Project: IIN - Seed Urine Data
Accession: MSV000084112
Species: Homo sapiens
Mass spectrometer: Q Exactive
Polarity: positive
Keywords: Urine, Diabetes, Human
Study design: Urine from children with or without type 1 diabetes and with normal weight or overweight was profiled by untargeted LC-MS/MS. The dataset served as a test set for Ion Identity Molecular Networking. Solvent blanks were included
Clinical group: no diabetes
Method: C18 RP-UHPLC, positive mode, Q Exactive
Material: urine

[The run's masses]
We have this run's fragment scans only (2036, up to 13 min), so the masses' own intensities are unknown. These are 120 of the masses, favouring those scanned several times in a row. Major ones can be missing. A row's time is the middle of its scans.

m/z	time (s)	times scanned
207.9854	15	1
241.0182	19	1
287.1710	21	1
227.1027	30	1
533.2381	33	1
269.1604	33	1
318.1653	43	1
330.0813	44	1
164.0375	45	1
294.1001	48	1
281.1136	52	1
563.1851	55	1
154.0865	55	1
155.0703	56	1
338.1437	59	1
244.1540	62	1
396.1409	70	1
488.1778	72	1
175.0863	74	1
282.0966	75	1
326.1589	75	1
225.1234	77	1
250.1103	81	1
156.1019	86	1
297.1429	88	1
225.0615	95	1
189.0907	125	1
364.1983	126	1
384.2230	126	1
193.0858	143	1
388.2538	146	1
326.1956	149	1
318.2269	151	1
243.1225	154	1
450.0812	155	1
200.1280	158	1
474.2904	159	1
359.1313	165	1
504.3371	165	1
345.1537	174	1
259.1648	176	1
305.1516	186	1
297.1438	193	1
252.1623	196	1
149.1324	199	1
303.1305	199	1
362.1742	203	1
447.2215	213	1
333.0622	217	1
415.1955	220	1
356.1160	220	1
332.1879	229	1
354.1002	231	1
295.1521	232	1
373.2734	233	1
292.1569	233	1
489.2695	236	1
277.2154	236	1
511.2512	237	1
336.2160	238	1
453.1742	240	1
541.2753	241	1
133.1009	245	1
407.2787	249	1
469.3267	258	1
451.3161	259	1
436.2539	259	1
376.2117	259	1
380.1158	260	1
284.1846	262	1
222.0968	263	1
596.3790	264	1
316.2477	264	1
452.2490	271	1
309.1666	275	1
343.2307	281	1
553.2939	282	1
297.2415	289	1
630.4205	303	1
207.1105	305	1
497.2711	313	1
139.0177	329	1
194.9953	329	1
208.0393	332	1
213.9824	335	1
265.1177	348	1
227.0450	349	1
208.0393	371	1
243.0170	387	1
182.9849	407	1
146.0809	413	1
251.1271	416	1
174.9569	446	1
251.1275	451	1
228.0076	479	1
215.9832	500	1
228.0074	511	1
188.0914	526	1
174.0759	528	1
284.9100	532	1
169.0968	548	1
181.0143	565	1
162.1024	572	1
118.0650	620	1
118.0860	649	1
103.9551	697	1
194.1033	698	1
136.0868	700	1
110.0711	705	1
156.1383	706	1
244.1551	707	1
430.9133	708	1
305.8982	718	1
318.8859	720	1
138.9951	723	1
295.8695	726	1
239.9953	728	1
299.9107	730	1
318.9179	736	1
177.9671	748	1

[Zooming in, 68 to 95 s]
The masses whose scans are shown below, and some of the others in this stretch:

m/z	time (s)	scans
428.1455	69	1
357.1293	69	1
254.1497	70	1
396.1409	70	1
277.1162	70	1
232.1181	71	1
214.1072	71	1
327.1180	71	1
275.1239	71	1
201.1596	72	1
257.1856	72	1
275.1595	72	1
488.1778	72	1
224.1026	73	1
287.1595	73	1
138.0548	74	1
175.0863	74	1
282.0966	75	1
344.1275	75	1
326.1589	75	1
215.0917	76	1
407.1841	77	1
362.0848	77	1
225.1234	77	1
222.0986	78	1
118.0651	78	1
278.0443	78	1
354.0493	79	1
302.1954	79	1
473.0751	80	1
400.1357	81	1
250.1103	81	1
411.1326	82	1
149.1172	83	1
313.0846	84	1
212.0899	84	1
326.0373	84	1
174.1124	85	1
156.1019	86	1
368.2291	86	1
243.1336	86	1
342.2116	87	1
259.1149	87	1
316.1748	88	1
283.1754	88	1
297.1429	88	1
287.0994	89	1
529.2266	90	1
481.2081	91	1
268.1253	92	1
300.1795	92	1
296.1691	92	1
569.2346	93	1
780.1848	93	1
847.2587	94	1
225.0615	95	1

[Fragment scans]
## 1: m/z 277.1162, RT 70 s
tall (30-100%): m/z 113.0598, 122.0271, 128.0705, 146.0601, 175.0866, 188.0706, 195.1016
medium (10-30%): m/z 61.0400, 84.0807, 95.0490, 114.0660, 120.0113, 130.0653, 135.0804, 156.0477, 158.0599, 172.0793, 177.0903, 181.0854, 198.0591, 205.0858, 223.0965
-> Tentative composition C12H18N2NaO4+. Another ion of the same compound would help confirm this.
Peak assignments:
  223.0965 C12H15O4+ loss of H3N2Na
  205.0858 C12H13O3+
  195.1016 C11H15O3+ loss of CH3N2NaO
  188.0706 C11H10NO2+
  181.0854 C10H13O3+ loss of C2H5N2NaO
  175.0866 C10H11N2O+
  158.0599 C10H8NO+
  146.0601 C9H8NO+
  135.0804 C9H11O+ loss of C3H7N2NaO3
  130.0653 C9H8N+
  128.0705 C6H10NO2+ loss of C6H8NNaO2
  113.0598 C6H9O2+ loss of C6H9N2NaO2
  95.0490 C6H7O+ loss of C6H11N2NaO3
  84.0807 C5H10N+ loss of C7H8NNaO4

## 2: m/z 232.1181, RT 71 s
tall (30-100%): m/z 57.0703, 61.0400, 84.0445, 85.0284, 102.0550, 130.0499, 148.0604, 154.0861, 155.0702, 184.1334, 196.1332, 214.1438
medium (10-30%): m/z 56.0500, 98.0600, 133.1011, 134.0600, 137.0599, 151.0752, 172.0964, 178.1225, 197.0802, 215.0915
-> C10H18NO5+; most likely C10H17NO5 as [M+H]+. No structure assigned. Class: Carboxylic acids and derivatives.
Peak assignments:
  215.0915 C10H15O5+ loss of NH3
  197.0802 C10H13O4+ loss of H2O + NH3
  172.0964 C8H14NO3+ loss of C2H4O2
  155.0702 C8H11O3+ loss of C2H7NO2
  154.0861 C8H12NO2+ loss of C2H6O3
  151.0752 C9H11O2+
  148.0604 C5H10NO4+ loss of C5H8O
  137.0599 C8H9O2+
  134.0600 C8H8NO+
  130.0499 C5H8NO3+ loss of C5H10O2
  102.0550 C4H8NO2+ loss of C6H10O3
  98.0600 C5H8NO+ loss of C5H10O4
  85.0284 C4H5O2+ loss of C6H13NO3
  84.0445 C4H6NO+ loss of C6H12O4
  57.0703 C4H9+ loss of C6H9NO5
  56.0500 C3H6N+ loss of C7H12O5
Chance of each structure for C10H17NO5 [M+H]+:
  CC(C)CC(=O)NC(CCC(=O)O)C(=O)O: 18%
  2-(2-methylbutanoylamino)pentanedioic acid, CCC(C)C(=O)NC(CCC(=O)O)C(=O)O: 10%
  other: 72%

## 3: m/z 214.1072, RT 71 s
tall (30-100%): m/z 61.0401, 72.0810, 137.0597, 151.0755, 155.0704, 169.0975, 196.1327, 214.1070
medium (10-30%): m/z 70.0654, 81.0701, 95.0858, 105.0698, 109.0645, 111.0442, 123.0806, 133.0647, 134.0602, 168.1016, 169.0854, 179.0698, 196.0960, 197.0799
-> Composition C10H16NO4+; not identified further.
Peak assignments:
  214.1070 C10H16NO4+ precursor
  197.0799 C10H13O4+ loss of NH3
  196.0960 C10H14NO3+ loss of H2O
  179.0698 C10H11O3+ loss of H2O + NH3
  169.0854 C9H13O3+ loss of CH3NO
  168.1016 C9H14NO2+ loss of CH2O2
  155.0704 C8H11O3+ loss of C2H5NO
  151.0755 C9H11O2+ loss of CH5NO2
  137.0597 C8H9O2+ loss of C2H7NO2
  133.0647 C9H9O+
  123.0806 C8H11O+ loss of C2H5NO3
  111.0442 C6H7O2+ loss of C4H9NO2
  109.0645 C7H9O+ loss of C3H7NO3
  105.0698 C8H9+ loss of C2H7NO4
  95.0858 C7H11+ loss of C3H5NO4
  81.0701 C6H9+ loss of C4H7NO4

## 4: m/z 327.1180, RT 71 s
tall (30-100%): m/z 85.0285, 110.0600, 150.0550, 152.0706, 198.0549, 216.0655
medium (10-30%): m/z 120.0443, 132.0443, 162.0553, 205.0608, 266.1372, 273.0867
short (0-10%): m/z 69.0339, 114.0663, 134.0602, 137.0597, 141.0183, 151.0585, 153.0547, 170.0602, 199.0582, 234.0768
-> C14H19N2O7+; most likely C14H18N2O7 as [M+H]+. No structure assigned.
Peak assignments:
  273.0867 C14H13N2O4+ loss of 3 H2O
  234.0768 C12H12NO4+ loss of C2H7NO3
  216.0655 C12H10NO3+
  205.0608 C10H9N2O3+ loss of C4H10O4
  198.0549 C12H8NO2+
  170.0602 C11H8NO+
  162.0553 C9H8NO2+ loss of C5H11NO5
  153.0547 C8H9O3+ loss of C6H10N2O4
  152.0706 C8H10NO2+ loss of C6H9NO5
  150.0550 C8H8NO2+ loss of C6H11NO5
  141.0183 C6H5O4+ loss of C8H14N2O3
  137.0597 C8H9O2+ loss of C6H10N2O5
  134.0602 C8H8NO+ loss of C6H11NO6
  132.0443 C8H6NO+ loss of C6H13NO6
  120.0443 C7H6NO+
  110.0600 C6H8NO+
  85.0285 C4H5O2+
  69.0339 C4H5O+

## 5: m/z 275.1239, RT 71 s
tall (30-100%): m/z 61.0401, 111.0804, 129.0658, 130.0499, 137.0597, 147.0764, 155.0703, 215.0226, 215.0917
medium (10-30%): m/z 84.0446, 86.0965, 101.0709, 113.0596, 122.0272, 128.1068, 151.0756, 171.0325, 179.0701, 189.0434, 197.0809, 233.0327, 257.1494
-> Tentative composition C11H19N2O6+.
Peak assignments:
  215.0917 C10H15O5+ loss of CH4N2O
  197.0809 C10H13O4+ loss of CH6N2O2
  179.0701 C10H11O3+
  155.0703 C8H11O3+ loss of C3H8N2O3
  151.0756 C9H11O2+ loss of C2H8N2O4
  147.0764 C5H11N2O3+ loss of C6H8O3
  137.0597 C8H9O2+ loss of C3H10N2O4
  130.0499 C5H8NO3+ loss of C6H11NO3
  129.0658 C5H9N2O2+ loss of C6H10O4
  128.1068 C7H14NO+ loss of C4H5NO5
  113.0596 C6H9O2+ loss of C5H10N2O4
  111.0804 C7H11O+ loss of C4H8N2O5
  101.0709 C4H9N2O+ loss of C7H10O5
  86.0965 C5H12N+ loss of C6H7NO6
  84.0446 C4H6NO+ loss of C7H13NO5

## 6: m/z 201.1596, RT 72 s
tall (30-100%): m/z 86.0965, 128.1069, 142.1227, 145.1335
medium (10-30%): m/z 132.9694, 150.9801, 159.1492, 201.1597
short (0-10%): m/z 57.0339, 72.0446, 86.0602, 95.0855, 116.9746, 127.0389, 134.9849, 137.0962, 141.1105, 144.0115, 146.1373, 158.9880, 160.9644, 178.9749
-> C10H21N2O2+; most likely C10H20N2O2 as [M+H]+. No structure assigned. Class: Carboxylic acids and derivatives.
Peak assignments:
  201.1597 C10H21N2O2+ precursor
  159.1492 C8H19N2O+ loss of C2H2O
  145.1335 C7H17N2O+ loss of C3H4O
  142.1227 C8H16NO+ loss of C2H5NO
  137.0962 C9H13O+
  128.1069 C7H14NO+ loss of C3H7NO
  86.0965 C5H12N+ loss of C5H9NO2
  86.0602 C4H8NO+ loss of C6H13NO
  72.0446 C3H6NO+ loss of C7H15NO
Chance of each structure for C10H20N2O2 [M+H]+:
  CCC(=O)NCCCCCNC(C)=O (in silico): 12%
  other: 88%

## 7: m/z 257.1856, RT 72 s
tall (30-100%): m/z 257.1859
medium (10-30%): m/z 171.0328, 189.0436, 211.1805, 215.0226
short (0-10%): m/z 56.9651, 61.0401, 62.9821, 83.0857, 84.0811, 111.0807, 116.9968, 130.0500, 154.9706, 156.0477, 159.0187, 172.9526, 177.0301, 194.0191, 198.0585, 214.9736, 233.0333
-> Composition C13H25N2O3+; not identified further. This scan alone may not settle the call.

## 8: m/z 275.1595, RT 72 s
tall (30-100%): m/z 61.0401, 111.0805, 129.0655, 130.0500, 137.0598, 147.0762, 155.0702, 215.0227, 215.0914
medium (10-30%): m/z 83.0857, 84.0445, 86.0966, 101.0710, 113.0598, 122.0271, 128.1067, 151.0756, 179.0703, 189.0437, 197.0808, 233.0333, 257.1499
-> C12H23N2O5+; most likely C12H22N2O5 as [M+H]+. No structure assigned. Class: Carboxylic acids and derivatives.
Peak assignments:
  257.1499 C12H21N2O4+ loss of H2O
  215.0914 C10H15O5+ loss of C2H8N2
  197.0808 C10H13O4+
  179.0703 C10H11O3+
  155.0702 C8H11O3+ loss of C4H12N2O2
  151.0756 C9H11O2+
  147.0762 C5H11N2O3+ loss of C7H12O2
  137.0598 C8H9O2+
  130.0500 C5H8NO3+ loss of C7H15NO2
  129.0655 C5H9N2O2+ loss of C7H14O3
  128.1067 C7H14NO+ loss of C5H9NO4
  113.0598 C6H9O2+ loss of C6H14N2O3
  111.0805 C7H11O+ loss of C5H12N2O4
  101.0710 C4H9N2O+ loss of C8H14O4
  86.0966 C5H12N+ loss of C7H11NO5
  84.0445 C4H6NO+ loss of C8H17NO4
  83.0857 C6H11+ loss of C6H12N2O5
Chance of each structure for C12H22N2O5 [M+H]+:
  N(2)-(3-hydroxy-3-methylhexanoyl)-glutamine, CCCC(C)(O)CC(=O)NC(CCC(N)=O)C(=O)O: 6%
  5-amino-2-(3-hydroxyheptanoylamino)-5-oxopentanoic acid, CCCCC(O)CC(=O)NC(CCC(N)=O)C(=O)O (in silico): 4%
  other: 90%

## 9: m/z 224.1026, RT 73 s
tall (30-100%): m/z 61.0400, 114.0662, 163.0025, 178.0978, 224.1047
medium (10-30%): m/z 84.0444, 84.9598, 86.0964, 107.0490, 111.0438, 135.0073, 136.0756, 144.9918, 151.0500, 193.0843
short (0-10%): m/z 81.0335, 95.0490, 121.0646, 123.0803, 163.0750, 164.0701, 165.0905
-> Losses from the precursor: CH2O2 to 178.0978. Fragments with one fitting formula: 136.0756 C8H10NO+, 123.0803 C8H11O+, 121.0646 C8H9O+, 114.0662 C4H8N3O+, 111.0438 C6H7O2+, 107.0490 C7H7O+, 95.0490 C6H7O+, 86.0964 C5H12N+, 84.0444 C4H6NO+, 81.0335 C5H5O+. Often a marker: 136.0756 (tyrosine immonium); isomers are possible. Formula: undetermined. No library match.

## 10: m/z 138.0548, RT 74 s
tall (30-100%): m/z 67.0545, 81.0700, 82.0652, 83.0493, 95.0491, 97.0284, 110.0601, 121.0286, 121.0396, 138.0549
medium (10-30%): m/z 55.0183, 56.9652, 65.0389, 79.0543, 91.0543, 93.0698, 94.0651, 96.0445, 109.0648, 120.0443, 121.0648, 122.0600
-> Composition C7H8NO2+; not identified further.
Peak assignments:
  138.0549 C7H8NO2+ precursor
  121.0286 C7H5O2+ loss of NH3
  120.0443 C7H6NO+ loss of H2O
  110.0601 C6H8NO+ loss of CO
  97.0284 C5H5O2+ loss of C2H3N
  96.0445 C5H6NO+ loss of C2H2O
  95.0491 C6H7O+ loss of HNCO
  94.0651 C6H8N+ loss of CO2
  83.0493 C5H7O+ loss of C2HNO
  82.0652 C5H8N+ loss of C2O2
  79.0543 C6H7+ loss of CHNO2
  67.0545 C5H7+ loss of C2HNO2
  65.0389 C5H5+ loss of C2H3NO2
  55.0183 C3H3O+ loss of C4H5NO

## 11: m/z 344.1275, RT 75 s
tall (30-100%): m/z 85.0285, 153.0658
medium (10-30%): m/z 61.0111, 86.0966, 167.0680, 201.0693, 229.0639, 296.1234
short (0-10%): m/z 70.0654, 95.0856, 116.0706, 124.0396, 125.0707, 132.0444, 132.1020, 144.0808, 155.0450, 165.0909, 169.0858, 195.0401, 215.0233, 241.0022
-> Losses from the precursor: CH4S to 296.1234. Fragments with one fitting formula: 155.0450 C6H7N2O3+, 153.0658 C7H9N2O2+, 144.0808 C10H10N+, 132.1020 C6H14NO2+, 124.0396 C6H6NO2+, 116.0706 C5H10NO2+, 86.0966 C5H12N+, 85.0285 C4H5O2+, 70.0654 C4H8N+. Often a marker: 86.0966 (leucine or isoleucine immonium); isomers are possible. Formula candidates: C14H22N3O5S+ 0.26. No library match.

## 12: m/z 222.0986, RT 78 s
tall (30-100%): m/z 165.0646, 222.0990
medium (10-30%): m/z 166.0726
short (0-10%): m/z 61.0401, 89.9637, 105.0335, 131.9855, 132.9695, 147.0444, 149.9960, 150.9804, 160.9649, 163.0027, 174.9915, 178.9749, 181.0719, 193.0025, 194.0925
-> Composition C9H12N5O2+; not identified further. Class: Pteridines and derivatives.
Peak assignments:
  222.0990 C9H12N5O2+ precursor
  166.0726 C6H8N5O+ loss of C3H4O
  165.0646 C6H7N5O+•

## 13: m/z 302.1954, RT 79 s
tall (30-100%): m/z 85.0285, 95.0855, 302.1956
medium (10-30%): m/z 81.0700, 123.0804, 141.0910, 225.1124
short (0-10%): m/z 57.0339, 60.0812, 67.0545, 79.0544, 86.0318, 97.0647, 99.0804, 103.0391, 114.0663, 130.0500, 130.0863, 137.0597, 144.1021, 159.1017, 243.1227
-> Lipid: CAR 8:1;O (C15H27NO5, [M+H]+). The places of the oxygens and of any double bond are not determined.
Peak assignments:
  302.1956 C15H28NO5+ precursor
  243.1227 C12H19O5+ loss of C3H9N
  225.1124 C12H17O4+
  141.0910 C8H13O2+ loss of C7H15NO3
  123.0804 C8H11O+ loss of C7H17NO4
  95.0855 C7H11+
  85.0285 C4H5O2+
  81.0700 C6H9+
  60.0812 C3H10N+

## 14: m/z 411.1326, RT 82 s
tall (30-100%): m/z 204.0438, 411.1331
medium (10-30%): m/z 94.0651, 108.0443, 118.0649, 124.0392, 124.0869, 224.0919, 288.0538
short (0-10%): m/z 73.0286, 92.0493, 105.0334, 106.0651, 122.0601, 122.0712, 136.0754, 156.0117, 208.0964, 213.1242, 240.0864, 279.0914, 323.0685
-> C17H23N4O6S+; most likely C17H22N4O6S as [M+H]+. No structure assigned. Class: Benzene and substituted derivatives.
Peak assignments:
  411.1331 C17H23N4O6S+ precursor
  323.0685 C14H15N2O5S+ loss of C3H8N2O
  288.0538 C11H14NO6S+ loss of C6H9N3
  279.0914 C12H15N4O2S+ loss of C5H8O4
  240.0864 C11H14NO5+ loss of C6H9N3OS
  224.0919 C11H14NO4+ loss of C6H9N3O2S
  213.1242 C10H17N2O3+ loss of C7H6N2O3S
  208.0964 C11H14NO3+
  156.0117 C6H6NO2S+
  136.0754 C8H10NO+
  124.0869 C6H10N3+
  124.0392 C6H6NO2+
  122.0712 C6H8N3+
  122.0601 C7H8NO+
  118.0649 C8H8N+
  108.0443 C6H6NO+
  106.0651 C7H8N+
  105.0334 C7H5O+
  94.0651 C6H8N+
  92.0493 C6H6N+
  73.0286 C3H5O2+
Chance of each structure for C17H22N4O6S [M+H]+:
  Cc1cc(C)nc(NS(=O)(=O)c2ccc(NC3OCC(O)C(O)C3O)cc2)n1 (in silico): 22%
  other: 78%

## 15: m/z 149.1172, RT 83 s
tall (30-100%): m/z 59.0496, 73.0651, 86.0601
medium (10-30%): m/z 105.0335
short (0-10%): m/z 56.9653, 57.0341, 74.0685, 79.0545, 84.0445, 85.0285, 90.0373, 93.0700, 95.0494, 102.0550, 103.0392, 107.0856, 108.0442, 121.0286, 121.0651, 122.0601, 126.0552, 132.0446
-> C7H17O3+; most likely C7H16O3 as [M+H]+. No structure assigned. Class: Organooxygen compounds.
Peak assignments:
  73.0651 C4H9O+ loss of C3H8O2
  59.0496 C3H7O+ loss of C4H10O2
  57.0341 C3H5O+

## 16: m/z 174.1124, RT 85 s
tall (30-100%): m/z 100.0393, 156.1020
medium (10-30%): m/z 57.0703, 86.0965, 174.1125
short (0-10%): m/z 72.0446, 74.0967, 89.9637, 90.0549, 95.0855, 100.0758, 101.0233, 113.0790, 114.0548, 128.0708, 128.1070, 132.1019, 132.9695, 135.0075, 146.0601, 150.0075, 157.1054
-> C8H16NO3+; most likely C8H15NO3 as [M+H]+. No structure assigned.
Peak assignments:
  174.1125 C8H16NO3+ precursor
  156.1020 C8H14NO2+ loss of H2O
  128.1070 C7H14NO+ loss of CH2O2
  100.0393 C4H6NO2+ loss of C4H10O
  86.0965 C5H12N+ loss of C3H4O3
  74.0967 C4H12N+ loss of C4H4O3
  72.0446 C3H6NO+ loss of C5H10O2
  57.0703 C4H9+ loss of C4H7NO3
Chance of each structure for C8H15NO3 [M+H]+:
  4-(butylamino)-4-oxobutanoic acid, CCCCNC(=O)CCC(=O)O: 10%
  other: 90%

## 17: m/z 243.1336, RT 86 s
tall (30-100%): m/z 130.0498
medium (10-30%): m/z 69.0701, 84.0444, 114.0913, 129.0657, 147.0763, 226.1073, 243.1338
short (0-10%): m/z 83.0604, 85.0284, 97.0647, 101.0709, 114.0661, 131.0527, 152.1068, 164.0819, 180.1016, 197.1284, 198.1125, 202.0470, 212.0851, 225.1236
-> C11H19N2O4+; most likely C11H18N2O4 as [M+H]+. No structure assigned. Class: Carboxylic acids and derivatives.
Peak assignments:
  243.1338 C11H19N2O4+ precursor
  226.1073 C11H16NO4+ loss of NH3
  147.0763 C5H11N2O3+ loss of C6H8O
  130.0498 C5H8NO3+ loss of C6H11NO
  129.0657 C5H9N2O2+ loss of C6H10O2
  114.0913 C6H12NO+ loss of C5H7NO3
  101.0709 C4H9N2O+ loss of C7H10O3
  97.0647 C6H9O+ loss of C5H10N2O3
  84.0444 C4H6NO+ loss of C7H13NO3
  83.0604 C4H7N2+ loss of C7H12O4
  69.0701 C5H9+ loss of C6H10N2O4

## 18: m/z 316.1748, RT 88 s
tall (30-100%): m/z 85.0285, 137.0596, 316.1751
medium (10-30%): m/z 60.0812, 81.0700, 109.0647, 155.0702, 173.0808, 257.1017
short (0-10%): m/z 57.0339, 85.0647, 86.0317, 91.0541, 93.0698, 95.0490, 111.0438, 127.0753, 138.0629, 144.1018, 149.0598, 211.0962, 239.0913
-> acylcarnitine; CAR 8:2;O2; C15H25NO6; [M+H]+.
Peak assignments:
  316.1751 C15H26NO6+ precursor
  257.1017 C12H17O6+ loss of C3H9N
  239.0913 C12H15O5+
  173.0808 C8H13O4+ loss of C7H13NO2
  155.0702 C8H11O3+ loss of C7H15NO3
  144.1018 C7H14NO2+ loss of C8H12O4
  137.0596 C8H9O2+ loss of C7H17NO4
  127.0753 C7H11O2+ loss of C8H15NO4
  109.0647 C7H9O+
  85.0285 C4H5O2+
  81.0700 C6H9+
  60.0812 C3H10N+

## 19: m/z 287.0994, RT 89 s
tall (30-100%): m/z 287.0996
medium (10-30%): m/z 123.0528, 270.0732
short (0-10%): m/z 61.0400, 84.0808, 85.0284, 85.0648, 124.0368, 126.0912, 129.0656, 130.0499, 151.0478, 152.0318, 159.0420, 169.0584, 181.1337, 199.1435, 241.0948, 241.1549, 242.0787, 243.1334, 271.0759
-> Tentative: Phenylacetylglutamine (C13H16N2O4, [M+Na]+), NC(=O)CCC(NC(=O)Cc1ccccc1)C(=O)O, or a close isomer. Class: Carboxylic acids and derivatives.
Peak assignments:
  287.0996 C13H16N2NaO4+ precursor
  270.0732 C13H13NNaO4+ loss of NH3
  169.0584 C5H10N2NaO3+ loss of C8H6O
  152.0318 C5H7NNaO3+ loss of C8H9NO
  151.0478 C5H8N2NaO2+ loss of C8H8O2
  123.0528 C4H8N2NaO+ loss of C9H8O3

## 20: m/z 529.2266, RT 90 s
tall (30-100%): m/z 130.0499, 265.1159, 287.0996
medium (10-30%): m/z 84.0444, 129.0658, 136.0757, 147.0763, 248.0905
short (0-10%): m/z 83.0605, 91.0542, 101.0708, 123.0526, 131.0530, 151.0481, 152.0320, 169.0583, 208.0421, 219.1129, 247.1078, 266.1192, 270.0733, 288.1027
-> Elutes with scan 19, and together they fit one molecule, C13H16N2O4, as [M+Na]+ there and [2M+H]+ here. So this ion is probably C26H33N4O8+.
Peak assignments:
  248.0905 C11H12N4O3+•
  147.0763 C5H11N2O3+
  136.0757 C8H10NO+
  130.0499 C5H8NO3+
  129.0658 C5H9N2O2+
  91.0542 C7H7+
  84.0444 C4H6NO+

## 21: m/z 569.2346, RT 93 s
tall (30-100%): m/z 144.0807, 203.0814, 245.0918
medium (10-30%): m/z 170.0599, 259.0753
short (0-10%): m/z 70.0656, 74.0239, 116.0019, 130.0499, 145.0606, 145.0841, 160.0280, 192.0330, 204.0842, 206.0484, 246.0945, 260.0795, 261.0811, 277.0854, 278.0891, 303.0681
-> Fragments with one fitting formula: 144.0807 C10H10N+, 130.0499 C5H8NO3+. Formula: undetermined. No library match.

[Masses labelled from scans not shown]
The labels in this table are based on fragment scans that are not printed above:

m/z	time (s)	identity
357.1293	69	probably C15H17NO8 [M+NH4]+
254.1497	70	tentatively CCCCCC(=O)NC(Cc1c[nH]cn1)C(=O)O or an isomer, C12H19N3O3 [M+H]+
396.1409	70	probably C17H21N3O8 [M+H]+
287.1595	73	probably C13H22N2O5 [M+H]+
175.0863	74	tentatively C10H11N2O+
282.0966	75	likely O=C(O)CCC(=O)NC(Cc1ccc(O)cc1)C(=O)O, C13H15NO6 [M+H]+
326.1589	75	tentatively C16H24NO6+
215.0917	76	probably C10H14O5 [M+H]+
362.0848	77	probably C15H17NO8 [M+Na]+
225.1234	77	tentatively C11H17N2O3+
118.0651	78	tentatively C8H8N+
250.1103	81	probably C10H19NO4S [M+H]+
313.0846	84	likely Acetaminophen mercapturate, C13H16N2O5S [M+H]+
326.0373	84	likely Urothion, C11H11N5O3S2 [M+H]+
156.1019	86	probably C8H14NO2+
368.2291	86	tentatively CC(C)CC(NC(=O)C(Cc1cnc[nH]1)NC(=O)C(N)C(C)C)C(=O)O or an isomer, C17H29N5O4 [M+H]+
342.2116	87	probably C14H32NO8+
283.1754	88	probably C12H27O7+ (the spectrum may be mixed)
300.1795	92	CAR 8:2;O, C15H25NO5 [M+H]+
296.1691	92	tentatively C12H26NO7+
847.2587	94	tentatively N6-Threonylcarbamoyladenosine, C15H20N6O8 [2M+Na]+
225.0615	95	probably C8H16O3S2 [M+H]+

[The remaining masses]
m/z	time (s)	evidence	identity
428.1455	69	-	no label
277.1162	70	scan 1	tentatively C12H18N2NaO4+
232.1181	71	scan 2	probably C10H17NO5 [M+H]+
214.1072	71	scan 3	C10H16NO4+
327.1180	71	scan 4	probably C14H18N2O7 [M+H]+
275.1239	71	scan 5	tentatively C11H19N2O6+
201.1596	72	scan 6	probably C10H20N2O2 [M+H]+
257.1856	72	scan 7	probably C13H25N2O3+
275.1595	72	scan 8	probably C12H22N2O5 [M+H]+
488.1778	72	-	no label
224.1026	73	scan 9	no label
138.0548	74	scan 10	C7H8NO2+
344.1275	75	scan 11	no label
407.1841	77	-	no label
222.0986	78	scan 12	C9H12N5O2+
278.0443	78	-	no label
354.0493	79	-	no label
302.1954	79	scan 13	CAR 8:1;O, C15H27NO5 [M+H]+
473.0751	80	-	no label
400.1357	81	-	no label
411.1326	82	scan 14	probably C17H22N4O6S [M+H]+
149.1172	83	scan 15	probably C7H16O3 [M+H]+
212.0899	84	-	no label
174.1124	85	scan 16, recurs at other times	probably C8H15NO3 [M+H]+ (perhaps background, or a peak's tail)
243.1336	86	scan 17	probably C11H18N2O4 [M+H]+
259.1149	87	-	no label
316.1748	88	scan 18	CAR 8:2;O2, C15H25NO6 [M+H]+
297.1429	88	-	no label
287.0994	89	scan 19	tentatively Phenylacetylglutamine or an isomer, C13H16N2O4 [M+Na]+
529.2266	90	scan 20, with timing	probably [2M+H]+ of the molecule that gives 287.0994 (tentatively Phenylacetylglutamine or an isomer)
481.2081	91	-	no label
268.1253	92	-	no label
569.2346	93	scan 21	no label
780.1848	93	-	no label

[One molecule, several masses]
- At 89 s, 2 masses probably come from one molecule, tentatively Phenylacetylglutamine or an isomer (C13H16N2O4): 287.0994 [M+Na]+ and 529.2266 [2M+H]+.